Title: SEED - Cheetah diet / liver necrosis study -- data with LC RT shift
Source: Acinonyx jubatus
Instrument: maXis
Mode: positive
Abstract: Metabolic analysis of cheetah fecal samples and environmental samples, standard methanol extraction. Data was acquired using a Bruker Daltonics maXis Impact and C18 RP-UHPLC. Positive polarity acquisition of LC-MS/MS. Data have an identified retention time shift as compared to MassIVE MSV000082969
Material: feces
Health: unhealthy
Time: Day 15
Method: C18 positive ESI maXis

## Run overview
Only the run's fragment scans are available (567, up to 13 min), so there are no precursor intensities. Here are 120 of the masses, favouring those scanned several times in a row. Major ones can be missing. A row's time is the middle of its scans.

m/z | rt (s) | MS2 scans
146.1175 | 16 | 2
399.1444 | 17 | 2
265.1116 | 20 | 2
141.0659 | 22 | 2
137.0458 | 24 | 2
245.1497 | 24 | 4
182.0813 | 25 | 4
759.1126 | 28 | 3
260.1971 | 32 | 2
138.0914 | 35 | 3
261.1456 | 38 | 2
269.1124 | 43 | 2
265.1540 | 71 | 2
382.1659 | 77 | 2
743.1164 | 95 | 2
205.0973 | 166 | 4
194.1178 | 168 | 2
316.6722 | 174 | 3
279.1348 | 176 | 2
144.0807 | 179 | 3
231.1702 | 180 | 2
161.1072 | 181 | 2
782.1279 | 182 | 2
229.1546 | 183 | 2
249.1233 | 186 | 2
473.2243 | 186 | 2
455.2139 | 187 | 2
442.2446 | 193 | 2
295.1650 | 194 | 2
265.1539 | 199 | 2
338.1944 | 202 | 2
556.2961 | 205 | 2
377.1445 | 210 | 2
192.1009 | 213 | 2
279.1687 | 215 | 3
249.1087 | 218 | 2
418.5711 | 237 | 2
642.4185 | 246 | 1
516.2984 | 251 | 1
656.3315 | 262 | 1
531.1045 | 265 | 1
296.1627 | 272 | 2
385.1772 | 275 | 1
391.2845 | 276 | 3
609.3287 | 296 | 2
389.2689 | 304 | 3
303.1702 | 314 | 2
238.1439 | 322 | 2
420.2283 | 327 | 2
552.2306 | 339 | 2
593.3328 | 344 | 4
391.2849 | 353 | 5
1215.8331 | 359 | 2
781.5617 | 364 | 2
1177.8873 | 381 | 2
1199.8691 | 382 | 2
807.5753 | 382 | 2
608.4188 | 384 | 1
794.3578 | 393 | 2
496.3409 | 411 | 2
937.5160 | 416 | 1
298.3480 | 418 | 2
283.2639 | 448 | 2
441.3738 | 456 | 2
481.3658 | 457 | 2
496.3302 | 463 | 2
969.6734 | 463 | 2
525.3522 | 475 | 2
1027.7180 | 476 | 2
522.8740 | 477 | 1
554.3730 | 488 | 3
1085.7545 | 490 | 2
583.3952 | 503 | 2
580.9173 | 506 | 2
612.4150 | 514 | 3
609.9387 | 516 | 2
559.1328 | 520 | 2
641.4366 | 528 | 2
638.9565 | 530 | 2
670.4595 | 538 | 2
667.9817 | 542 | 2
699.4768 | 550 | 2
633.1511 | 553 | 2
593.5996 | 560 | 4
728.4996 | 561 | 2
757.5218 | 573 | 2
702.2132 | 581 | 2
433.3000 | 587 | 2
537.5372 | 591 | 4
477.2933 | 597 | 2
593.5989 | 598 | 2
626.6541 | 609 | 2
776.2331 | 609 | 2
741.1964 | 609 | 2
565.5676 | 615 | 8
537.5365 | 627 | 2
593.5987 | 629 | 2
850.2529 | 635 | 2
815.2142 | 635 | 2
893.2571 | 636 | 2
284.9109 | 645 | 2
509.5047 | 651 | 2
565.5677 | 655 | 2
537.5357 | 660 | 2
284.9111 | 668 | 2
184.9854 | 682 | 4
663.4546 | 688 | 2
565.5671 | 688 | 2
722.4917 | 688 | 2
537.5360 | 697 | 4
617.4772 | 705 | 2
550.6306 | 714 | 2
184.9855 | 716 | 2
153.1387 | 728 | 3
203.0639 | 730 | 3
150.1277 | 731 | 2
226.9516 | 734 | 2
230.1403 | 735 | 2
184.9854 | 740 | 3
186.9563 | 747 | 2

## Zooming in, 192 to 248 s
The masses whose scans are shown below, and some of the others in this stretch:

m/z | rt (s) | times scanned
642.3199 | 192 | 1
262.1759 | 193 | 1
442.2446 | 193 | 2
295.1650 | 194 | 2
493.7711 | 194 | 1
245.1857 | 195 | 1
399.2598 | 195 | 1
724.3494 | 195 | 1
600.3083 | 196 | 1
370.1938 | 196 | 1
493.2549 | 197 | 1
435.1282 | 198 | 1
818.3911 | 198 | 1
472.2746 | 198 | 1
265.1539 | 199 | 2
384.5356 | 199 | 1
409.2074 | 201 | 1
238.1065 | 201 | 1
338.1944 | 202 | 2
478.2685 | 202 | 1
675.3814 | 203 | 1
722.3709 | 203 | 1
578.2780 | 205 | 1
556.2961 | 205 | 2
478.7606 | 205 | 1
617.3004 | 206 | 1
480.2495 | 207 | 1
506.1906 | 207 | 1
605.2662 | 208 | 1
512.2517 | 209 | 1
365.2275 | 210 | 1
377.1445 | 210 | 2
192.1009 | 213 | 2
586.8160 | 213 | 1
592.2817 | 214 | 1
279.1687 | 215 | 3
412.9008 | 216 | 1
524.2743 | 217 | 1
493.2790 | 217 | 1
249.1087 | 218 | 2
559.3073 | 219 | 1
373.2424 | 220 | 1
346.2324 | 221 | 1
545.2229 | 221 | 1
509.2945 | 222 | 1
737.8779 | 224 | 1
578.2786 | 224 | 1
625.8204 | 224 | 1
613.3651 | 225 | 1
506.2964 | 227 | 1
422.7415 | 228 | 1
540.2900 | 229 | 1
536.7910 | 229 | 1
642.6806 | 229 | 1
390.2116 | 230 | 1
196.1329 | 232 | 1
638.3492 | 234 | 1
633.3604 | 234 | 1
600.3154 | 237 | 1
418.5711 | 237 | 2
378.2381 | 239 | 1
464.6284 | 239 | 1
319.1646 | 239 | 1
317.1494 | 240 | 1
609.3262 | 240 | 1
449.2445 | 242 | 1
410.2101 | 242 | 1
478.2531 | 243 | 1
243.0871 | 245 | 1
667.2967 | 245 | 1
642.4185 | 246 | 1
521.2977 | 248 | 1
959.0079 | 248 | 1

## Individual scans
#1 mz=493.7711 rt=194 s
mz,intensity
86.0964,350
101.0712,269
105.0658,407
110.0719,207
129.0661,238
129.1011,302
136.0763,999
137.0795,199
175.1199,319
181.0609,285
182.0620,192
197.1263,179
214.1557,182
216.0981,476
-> Small ions: 136.0763 C8H10NO+, 129.0661 C5H9N2O2+, 105.0658 C3H9N2O2+, 101.0712 C4H9N2O+, 86.0964 C5H12N+.

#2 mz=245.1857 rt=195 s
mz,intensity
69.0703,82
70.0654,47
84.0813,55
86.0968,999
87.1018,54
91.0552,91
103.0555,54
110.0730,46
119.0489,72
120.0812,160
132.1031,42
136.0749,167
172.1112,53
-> Peaks explained: 120.0812 C8H10N+, 91.0552 C7H7+, 86.0968 C5H12N+, 69.0703 C5H9+. Likely formula C12H24N2O3 ([M+H]+, ion C12H25N2O3+). (p = 0.98) Class: Carboxylic acids and derivatives.

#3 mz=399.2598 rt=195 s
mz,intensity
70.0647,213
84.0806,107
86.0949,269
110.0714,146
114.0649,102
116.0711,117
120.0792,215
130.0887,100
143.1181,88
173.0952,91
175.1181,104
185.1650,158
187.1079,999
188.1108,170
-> Fragments: 187.1079 C8H15N2O3+, 185.1650 C10H21N2O+, 116.0711 C5H10NO2+, 110.0714 C5H8N3+, 84.0806 C5H10N+, 70.0647 C4H8N+. Best ion formula, uncertain: C19H35N4O5+. (p = 0.54)

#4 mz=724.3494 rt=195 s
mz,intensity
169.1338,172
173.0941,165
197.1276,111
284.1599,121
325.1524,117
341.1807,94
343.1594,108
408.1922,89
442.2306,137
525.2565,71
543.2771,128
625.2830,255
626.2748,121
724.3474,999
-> Likely formula C32H49N7O12 ([M+H]+, ion C32H50N7O12+). This scan alone may not settle the call. (p = 0.83).
Candidates for C32H49N7O12 [M+H]+, with the chance of each: CC(C)C(N)C(=O)N1CCCC1C(=O)NC(CO)C(=O)NCC(=O)NC(C(=O)NC(C(=O)NC(Cc1ccc(O)cc1)C(=O)O)C(C)O)C(C)O (in silico), p=15%; not listed, p=85%

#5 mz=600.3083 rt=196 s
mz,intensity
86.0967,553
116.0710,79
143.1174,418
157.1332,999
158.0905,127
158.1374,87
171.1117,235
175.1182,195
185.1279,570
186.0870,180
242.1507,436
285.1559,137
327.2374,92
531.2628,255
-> Small ions: 116.0710 C5H10NO2+, 86.0967 C5H12N+.

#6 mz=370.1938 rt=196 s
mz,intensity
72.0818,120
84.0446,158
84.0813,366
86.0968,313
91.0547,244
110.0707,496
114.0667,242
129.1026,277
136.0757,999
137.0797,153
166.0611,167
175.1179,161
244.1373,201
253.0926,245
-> Small ions: 136.0757 C8H10NO+, 129.1026 C6H13N2O+, 110.0707 C5H8N3+, 86.0968 C5H12N+, 84.0813 C5H10N+.

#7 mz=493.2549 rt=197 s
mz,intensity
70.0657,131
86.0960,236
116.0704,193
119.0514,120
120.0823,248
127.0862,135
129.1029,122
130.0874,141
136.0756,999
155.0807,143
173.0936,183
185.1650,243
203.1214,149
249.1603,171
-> Small ions: 136.0756 C8H10NO+, 129.1029 C6H13N2O+, 116.0704 C5H10NO2+, 86.0960 C5H12N+, 70.0657 C4H8N+.

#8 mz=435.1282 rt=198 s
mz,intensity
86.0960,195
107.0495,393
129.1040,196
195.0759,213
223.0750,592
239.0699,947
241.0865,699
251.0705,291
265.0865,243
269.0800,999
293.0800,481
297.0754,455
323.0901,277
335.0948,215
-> Small ions: 107.0495 C7H7O+, 86.0960 C5H12N+.

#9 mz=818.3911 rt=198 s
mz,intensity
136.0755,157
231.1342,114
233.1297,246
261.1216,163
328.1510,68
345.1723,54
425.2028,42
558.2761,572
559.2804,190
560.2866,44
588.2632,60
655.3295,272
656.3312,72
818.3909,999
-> Fragments: 558.2761 C24H40N5O10+, 136.0755 C8H10NO+. Best ion formula, uncertain: C38H56N7O13+. (p = 0.64)

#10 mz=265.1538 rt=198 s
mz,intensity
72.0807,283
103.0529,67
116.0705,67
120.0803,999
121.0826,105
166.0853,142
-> Fragment formulas: 120.0803 C8H10N+, 72.0807 C4H10N+. Likely formula C14H20N2O3 ([M+H]+, ion C14H21N2O3+). (p = 0.98). Class: Carboxylic acids and derivatives.
Candidates for C14H20N2O3 [M+H]+, with the chance of each: Valylphenylalanine, CC(C)C(N)C(=O)NC(Cc1ccccc1)C(=O)O, p=10%; not listed, p=90%

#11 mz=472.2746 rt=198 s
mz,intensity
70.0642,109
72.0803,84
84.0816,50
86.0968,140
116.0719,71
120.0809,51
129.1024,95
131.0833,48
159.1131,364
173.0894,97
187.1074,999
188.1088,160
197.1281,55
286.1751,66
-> Peaks explained: 187.1074 C8H15N2O3+, 159.1131 C7H15N2O2+, 86.0968 C5H12N+, 70.0642 C4H8N+. Best ion formula, uncertain: C21H38N5O7+. (p = 0.53)

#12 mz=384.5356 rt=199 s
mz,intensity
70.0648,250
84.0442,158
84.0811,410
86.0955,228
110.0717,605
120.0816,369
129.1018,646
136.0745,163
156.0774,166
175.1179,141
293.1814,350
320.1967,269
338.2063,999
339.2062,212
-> Small ions: 120.0816 C8H10N+, 84.0811 C5H10N+, 84.0442 C4H6NO+, 70.0648 C4H8N+.

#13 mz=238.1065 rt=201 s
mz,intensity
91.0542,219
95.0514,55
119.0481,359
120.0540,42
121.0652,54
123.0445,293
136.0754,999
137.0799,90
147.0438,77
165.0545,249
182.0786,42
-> Peaks explained: 165.0545 C9H9O3+, 136.0754 C8H10NO+, 123.0445 C7H7O2+, 91.0542 C7H7+. Likely formula C12H15NO4 ([M+H]+, ion C12H16NO4+). (p = 0.98) Class: Carboxylic acids and derivatives.

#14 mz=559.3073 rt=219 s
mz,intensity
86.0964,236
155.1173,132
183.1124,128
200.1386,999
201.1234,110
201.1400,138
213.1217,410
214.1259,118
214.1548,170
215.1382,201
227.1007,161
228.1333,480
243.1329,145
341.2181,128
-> Assigned product ions: 215.1382 C10H19N2O3+, 214.1548 C10H20N3O2+, 200.1386 C9H18N3O2+, 183.1124 C9H15N2O2+, 155.1173 C8H15N2O+, 86.0964 C5H12N+. Likely formula C24H42N6O9 ([M+H]+, ion C24H43N6O9+). (p = 0.89)

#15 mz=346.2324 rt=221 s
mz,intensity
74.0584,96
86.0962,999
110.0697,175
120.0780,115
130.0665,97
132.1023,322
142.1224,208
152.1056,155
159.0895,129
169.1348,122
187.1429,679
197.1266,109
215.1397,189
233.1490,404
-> Likely formula C16H31N3O5 ([M+H]+, ion C16H32N3O5+). This scan alone may not settle the call. (p = 0.87)

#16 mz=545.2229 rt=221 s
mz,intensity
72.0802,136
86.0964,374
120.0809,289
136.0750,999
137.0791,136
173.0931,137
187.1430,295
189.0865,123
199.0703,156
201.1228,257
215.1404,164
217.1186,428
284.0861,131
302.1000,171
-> Best ion formula, uncertain: C26H33N4O9+. This scan alone may not settle the call. (p = 0.74)

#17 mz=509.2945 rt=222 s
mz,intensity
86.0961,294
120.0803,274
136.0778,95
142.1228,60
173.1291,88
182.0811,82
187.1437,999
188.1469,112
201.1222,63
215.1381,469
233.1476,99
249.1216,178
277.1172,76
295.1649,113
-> Fragments: 215.1381 C10H19N2O3+, 187.1437 C9H19N2O2+, 120.0803 C8H10N+, 86.0961 C5H12N+. Likely formula C25H40N4O7 ([M+H]+, ion C25H41N4O7+). (p = 0.88)

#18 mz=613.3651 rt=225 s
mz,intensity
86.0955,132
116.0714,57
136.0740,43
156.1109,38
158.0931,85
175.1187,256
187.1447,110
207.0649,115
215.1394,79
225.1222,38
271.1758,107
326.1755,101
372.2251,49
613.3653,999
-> Fragments: 326.1755 C20H24NO3+, 271.1758 C12H23N4O3+, 207.0649 C11H11O4+, 187.1447 C9H19N2O2+, 175.1187 C6H15N4O2+, 86.0955 C5H12N+. Likely formula C27H48N8O8 ([M+H]+, ion C27H49N8O8+). (p = 0.89) Class: Polypeptides.

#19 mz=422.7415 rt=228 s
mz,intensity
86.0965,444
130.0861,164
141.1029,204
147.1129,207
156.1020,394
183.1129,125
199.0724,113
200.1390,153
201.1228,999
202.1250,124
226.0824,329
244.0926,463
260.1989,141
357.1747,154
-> Small ions: 156.1020 C8H14NO2+, 147.1129 C6H15N2O2+, 141.1029 C7H13N2O+, 130.0861 C6H12NO2+, 86.0965 C5H12N+.

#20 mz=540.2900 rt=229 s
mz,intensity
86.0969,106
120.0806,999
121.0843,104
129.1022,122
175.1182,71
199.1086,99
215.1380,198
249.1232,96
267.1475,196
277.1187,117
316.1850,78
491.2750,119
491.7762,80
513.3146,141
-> Small ions: 129.1022 C6H13N2O+, 120.0806 C8H10N+, 86.0969 C5H12N+.

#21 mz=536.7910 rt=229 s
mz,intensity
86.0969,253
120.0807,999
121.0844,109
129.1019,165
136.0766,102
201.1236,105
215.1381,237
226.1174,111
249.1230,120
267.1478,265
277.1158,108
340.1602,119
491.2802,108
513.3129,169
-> Small ions: 120.0807 C8H10N+, 86.0969 C5H12N+.

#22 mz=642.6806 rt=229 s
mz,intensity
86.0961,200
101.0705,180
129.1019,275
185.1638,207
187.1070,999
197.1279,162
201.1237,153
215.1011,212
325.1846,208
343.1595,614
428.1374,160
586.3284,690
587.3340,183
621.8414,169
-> Small ions: 101.0705 C4H9N2O+, 86.0961 C5H12N+.

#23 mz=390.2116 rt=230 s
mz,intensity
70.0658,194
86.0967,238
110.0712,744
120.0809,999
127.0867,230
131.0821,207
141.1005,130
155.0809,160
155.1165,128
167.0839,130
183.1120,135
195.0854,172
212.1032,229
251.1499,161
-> Small ions: 127.0867 C6H11N2O+, 120.0809 C8H10N+, 110.0712 C5H8N3+, 86.0967 C5H12N+, 70.0658 C4H8N+.

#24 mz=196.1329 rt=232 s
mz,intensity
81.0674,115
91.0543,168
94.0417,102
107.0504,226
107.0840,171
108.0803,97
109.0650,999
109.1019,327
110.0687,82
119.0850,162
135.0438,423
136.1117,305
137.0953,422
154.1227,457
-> Peaks explained: 154.1227 C9H16NO+, 137.0953 C9H13O+, 109.0650 C7H9O+. The ion is C11H18NO2+. (p = 1.00)

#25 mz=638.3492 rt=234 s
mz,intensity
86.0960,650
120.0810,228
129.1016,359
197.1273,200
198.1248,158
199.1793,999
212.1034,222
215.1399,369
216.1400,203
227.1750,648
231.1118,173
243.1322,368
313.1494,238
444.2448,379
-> Small ions: 120.0810 C8H10N+, 86.0960 C5H12N+.

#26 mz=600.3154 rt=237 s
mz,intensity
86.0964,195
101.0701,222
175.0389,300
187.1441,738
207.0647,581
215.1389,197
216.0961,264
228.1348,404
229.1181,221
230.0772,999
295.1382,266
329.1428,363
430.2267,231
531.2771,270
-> Small ions: 86.0964 C5H12N+.

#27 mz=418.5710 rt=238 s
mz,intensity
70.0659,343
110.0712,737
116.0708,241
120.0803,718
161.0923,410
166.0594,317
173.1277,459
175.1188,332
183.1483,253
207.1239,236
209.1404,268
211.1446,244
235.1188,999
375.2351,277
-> Small ions: 161.0923 C6H13N2O3+, 120.0803 C8H10N+, 116.0708 C5H10NO2+, 110.0712 C5H8N3+.

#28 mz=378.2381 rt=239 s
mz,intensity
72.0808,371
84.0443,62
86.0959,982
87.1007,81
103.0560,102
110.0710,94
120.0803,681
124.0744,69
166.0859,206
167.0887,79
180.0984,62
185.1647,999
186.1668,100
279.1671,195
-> Assigned ions: 185.1647 C10H21N2O+, 120.0803 C8H10N+, 86.0959 C5H12N+, 72.0808 C4H10N+. Likely formula C20H31N3O4 ([M+H]+, ion C20H32N3O4+). (p = 0.98). Class: Polypeptides.
Candidates for C20H31N3O4 [M+H]+, with the chance of each: Val-Leu-Phe, CC(C)CC(NC(=O)C(N)C(C)C)C(=O)NC(Cc1ccccc1)C(=O)O, p=19%; Val-Ile-Phe, CCC(C)C(NC(=O)C(N)C(C)C)C(=O)NC(Cc1ccccc1)C(=O)O, p=8%; not listed, p=73%

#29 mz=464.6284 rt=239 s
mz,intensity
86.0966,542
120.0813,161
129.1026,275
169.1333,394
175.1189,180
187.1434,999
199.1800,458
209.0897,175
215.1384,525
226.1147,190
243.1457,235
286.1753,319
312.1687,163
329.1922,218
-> Small ions: 129.1026 C6H13N2O+, 120.0813 C8H10N+, 86.0966 C5H12N+.

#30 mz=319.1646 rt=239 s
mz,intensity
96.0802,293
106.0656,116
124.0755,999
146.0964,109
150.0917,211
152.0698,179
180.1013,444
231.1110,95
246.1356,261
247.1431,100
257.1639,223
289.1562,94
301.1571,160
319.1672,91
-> Best ion formula, uncertain: C17H23N2O4+. (p = 0.69)

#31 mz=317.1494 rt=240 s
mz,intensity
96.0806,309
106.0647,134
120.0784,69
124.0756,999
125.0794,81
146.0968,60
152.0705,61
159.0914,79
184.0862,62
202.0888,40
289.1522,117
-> Fragments: 159.0914 C10H11N2+, 152.0705 C8H10NO2+, 146.0968 C10H12N+, 124.0756 C7H10NO+, 106.0647 C7H8N+, 96.0806 C6H10N+. Likely formula C17H20N2O4 ([M+H]+, ion C17H21N2O4+). (p = 0.90) Class: Carboxylic acids and derivatives.

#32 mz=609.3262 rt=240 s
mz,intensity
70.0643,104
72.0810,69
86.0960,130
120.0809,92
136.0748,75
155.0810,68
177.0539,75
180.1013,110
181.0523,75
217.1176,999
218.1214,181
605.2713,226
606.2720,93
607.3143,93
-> Best ion formula, uncertain: C33H45N4O7+. This scan alone may not settle the call. (p = 0.72)

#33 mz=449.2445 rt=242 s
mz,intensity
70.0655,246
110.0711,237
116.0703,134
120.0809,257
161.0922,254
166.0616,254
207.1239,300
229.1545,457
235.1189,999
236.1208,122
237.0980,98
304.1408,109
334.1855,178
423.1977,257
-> Probably not a sample metabolite as such: magnesium adduct ion, MgC17H37N4O8+. (p = 0.81)

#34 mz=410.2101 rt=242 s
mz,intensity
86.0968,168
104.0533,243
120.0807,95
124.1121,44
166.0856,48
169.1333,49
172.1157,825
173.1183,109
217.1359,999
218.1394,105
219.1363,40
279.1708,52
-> Assigned product ions: 217.1359 C10H21N2OS+, 172.1157 C9H18NS+, 104.0533 C4H10NS+, 86.0968 C5H12N+. Likely formula C20H31N3O4S ([M+H]+, ion C20H32N3O4S+). (p = 1.00) Class: Polypeptides.

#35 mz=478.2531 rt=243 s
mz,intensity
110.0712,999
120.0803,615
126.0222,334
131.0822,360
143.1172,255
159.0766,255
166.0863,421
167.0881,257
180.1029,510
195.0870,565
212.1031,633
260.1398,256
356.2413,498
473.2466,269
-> Small ions: 159.0766 C6H11N2O3+, 120.0803 C8H10N+, 110.0712 C5H8N3+.

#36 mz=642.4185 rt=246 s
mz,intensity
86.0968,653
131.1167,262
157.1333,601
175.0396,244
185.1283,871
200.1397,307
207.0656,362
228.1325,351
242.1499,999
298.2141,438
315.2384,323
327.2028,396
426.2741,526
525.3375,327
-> Assigned product ions: 242.1499 C11H20N3O3+, 185.1283 C9H17N2O2+, 86.0968 C5H12N+. Likely formula C30H55N7O8 ([M+H]+, ion C30H56N7O8+). (p = 0.98) Class: Carboxylic acids and derivatives.

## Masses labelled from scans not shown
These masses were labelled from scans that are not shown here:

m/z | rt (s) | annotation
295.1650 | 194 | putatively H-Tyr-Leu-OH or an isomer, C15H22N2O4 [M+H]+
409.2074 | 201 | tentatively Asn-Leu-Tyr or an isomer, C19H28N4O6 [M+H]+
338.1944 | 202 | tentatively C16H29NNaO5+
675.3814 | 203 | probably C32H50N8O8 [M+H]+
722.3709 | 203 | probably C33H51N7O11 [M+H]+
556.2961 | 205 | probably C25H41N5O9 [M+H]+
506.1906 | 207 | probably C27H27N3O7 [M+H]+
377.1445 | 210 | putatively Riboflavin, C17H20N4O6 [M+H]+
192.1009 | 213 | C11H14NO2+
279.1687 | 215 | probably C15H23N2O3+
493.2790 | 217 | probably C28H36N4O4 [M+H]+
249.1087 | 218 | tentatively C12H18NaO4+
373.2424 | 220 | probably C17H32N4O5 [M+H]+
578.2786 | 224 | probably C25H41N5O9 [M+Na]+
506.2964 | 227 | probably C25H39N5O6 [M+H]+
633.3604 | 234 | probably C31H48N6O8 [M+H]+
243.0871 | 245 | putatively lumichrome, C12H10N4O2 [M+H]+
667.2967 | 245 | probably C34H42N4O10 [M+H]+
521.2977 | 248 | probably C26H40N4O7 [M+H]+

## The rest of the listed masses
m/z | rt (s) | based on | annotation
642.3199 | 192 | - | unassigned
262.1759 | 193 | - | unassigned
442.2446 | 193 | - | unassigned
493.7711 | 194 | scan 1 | unassigned
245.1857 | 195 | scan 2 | probably C12H24N2O3 [M+H]+
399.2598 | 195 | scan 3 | tentatively C19H35N4O5+
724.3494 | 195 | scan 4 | probably C32H49N7O12 [M+H]+
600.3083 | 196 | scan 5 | unassigned
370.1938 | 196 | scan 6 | unassigned
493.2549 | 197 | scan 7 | unassigned
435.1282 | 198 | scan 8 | unassigned
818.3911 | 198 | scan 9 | tentatively C38H56N7O13+
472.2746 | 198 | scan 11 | tentatively C21H38N5O7+
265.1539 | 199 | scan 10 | probably C14H20N2O3 [M+H]+
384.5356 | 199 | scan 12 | unassigned
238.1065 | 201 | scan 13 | probably C12H15NO4 [M+H]+
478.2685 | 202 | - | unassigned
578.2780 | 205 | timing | probably [M+Na]+ of the molecule that gives 556.2961 (C25H41N5O9)
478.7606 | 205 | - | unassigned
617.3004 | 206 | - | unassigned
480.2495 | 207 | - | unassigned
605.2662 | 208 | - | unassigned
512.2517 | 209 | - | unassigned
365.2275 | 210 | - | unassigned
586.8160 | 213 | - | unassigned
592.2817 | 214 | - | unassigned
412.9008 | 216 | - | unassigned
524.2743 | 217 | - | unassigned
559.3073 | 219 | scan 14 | probably C24H42N6O9 [M+H]+
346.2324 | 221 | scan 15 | probably C16H31N3O5 [M+H]+
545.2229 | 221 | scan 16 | tentatively C26H33N4O9+
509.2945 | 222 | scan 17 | probably C25H40N4O7 [M+H]+
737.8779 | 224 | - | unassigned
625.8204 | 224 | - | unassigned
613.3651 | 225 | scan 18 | probably C27H48N8O8 [M+H]+
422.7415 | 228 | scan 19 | unassigned
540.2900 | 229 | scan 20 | unassigned
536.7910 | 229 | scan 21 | unassigned
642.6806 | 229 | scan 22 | unassigned
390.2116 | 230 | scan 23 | unassigned
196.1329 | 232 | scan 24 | C11H18NO2+
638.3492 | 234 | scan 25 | unassigned
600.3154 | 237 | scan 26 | unassigned
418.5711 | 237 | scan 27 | unassigned
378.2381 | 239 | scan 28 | probably C20H31N3O4 [M+H]+
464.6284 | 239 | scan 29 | unassigned
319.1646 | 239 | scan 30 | tentatively C17H23N2O4+
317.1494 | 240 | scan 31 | probably C17H20N2O4 [M+H]+
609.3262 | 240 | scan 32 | tentatively C33H45N4O7+
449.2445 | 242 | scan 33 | probably a magnesium adduct ion
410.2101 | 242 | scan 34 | probably C20H31N3O4S [M+H]+
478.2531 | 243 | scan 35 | unassigned
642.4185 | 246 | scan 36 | probably C30H55N7O8 [M+H]+
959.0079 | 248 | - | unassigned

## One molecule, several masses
- At 205 s, 2 masses probably come from one molecule, C25H41N5O9: 556.2961 [M+H]+ and 578.2780 [M+Na]+.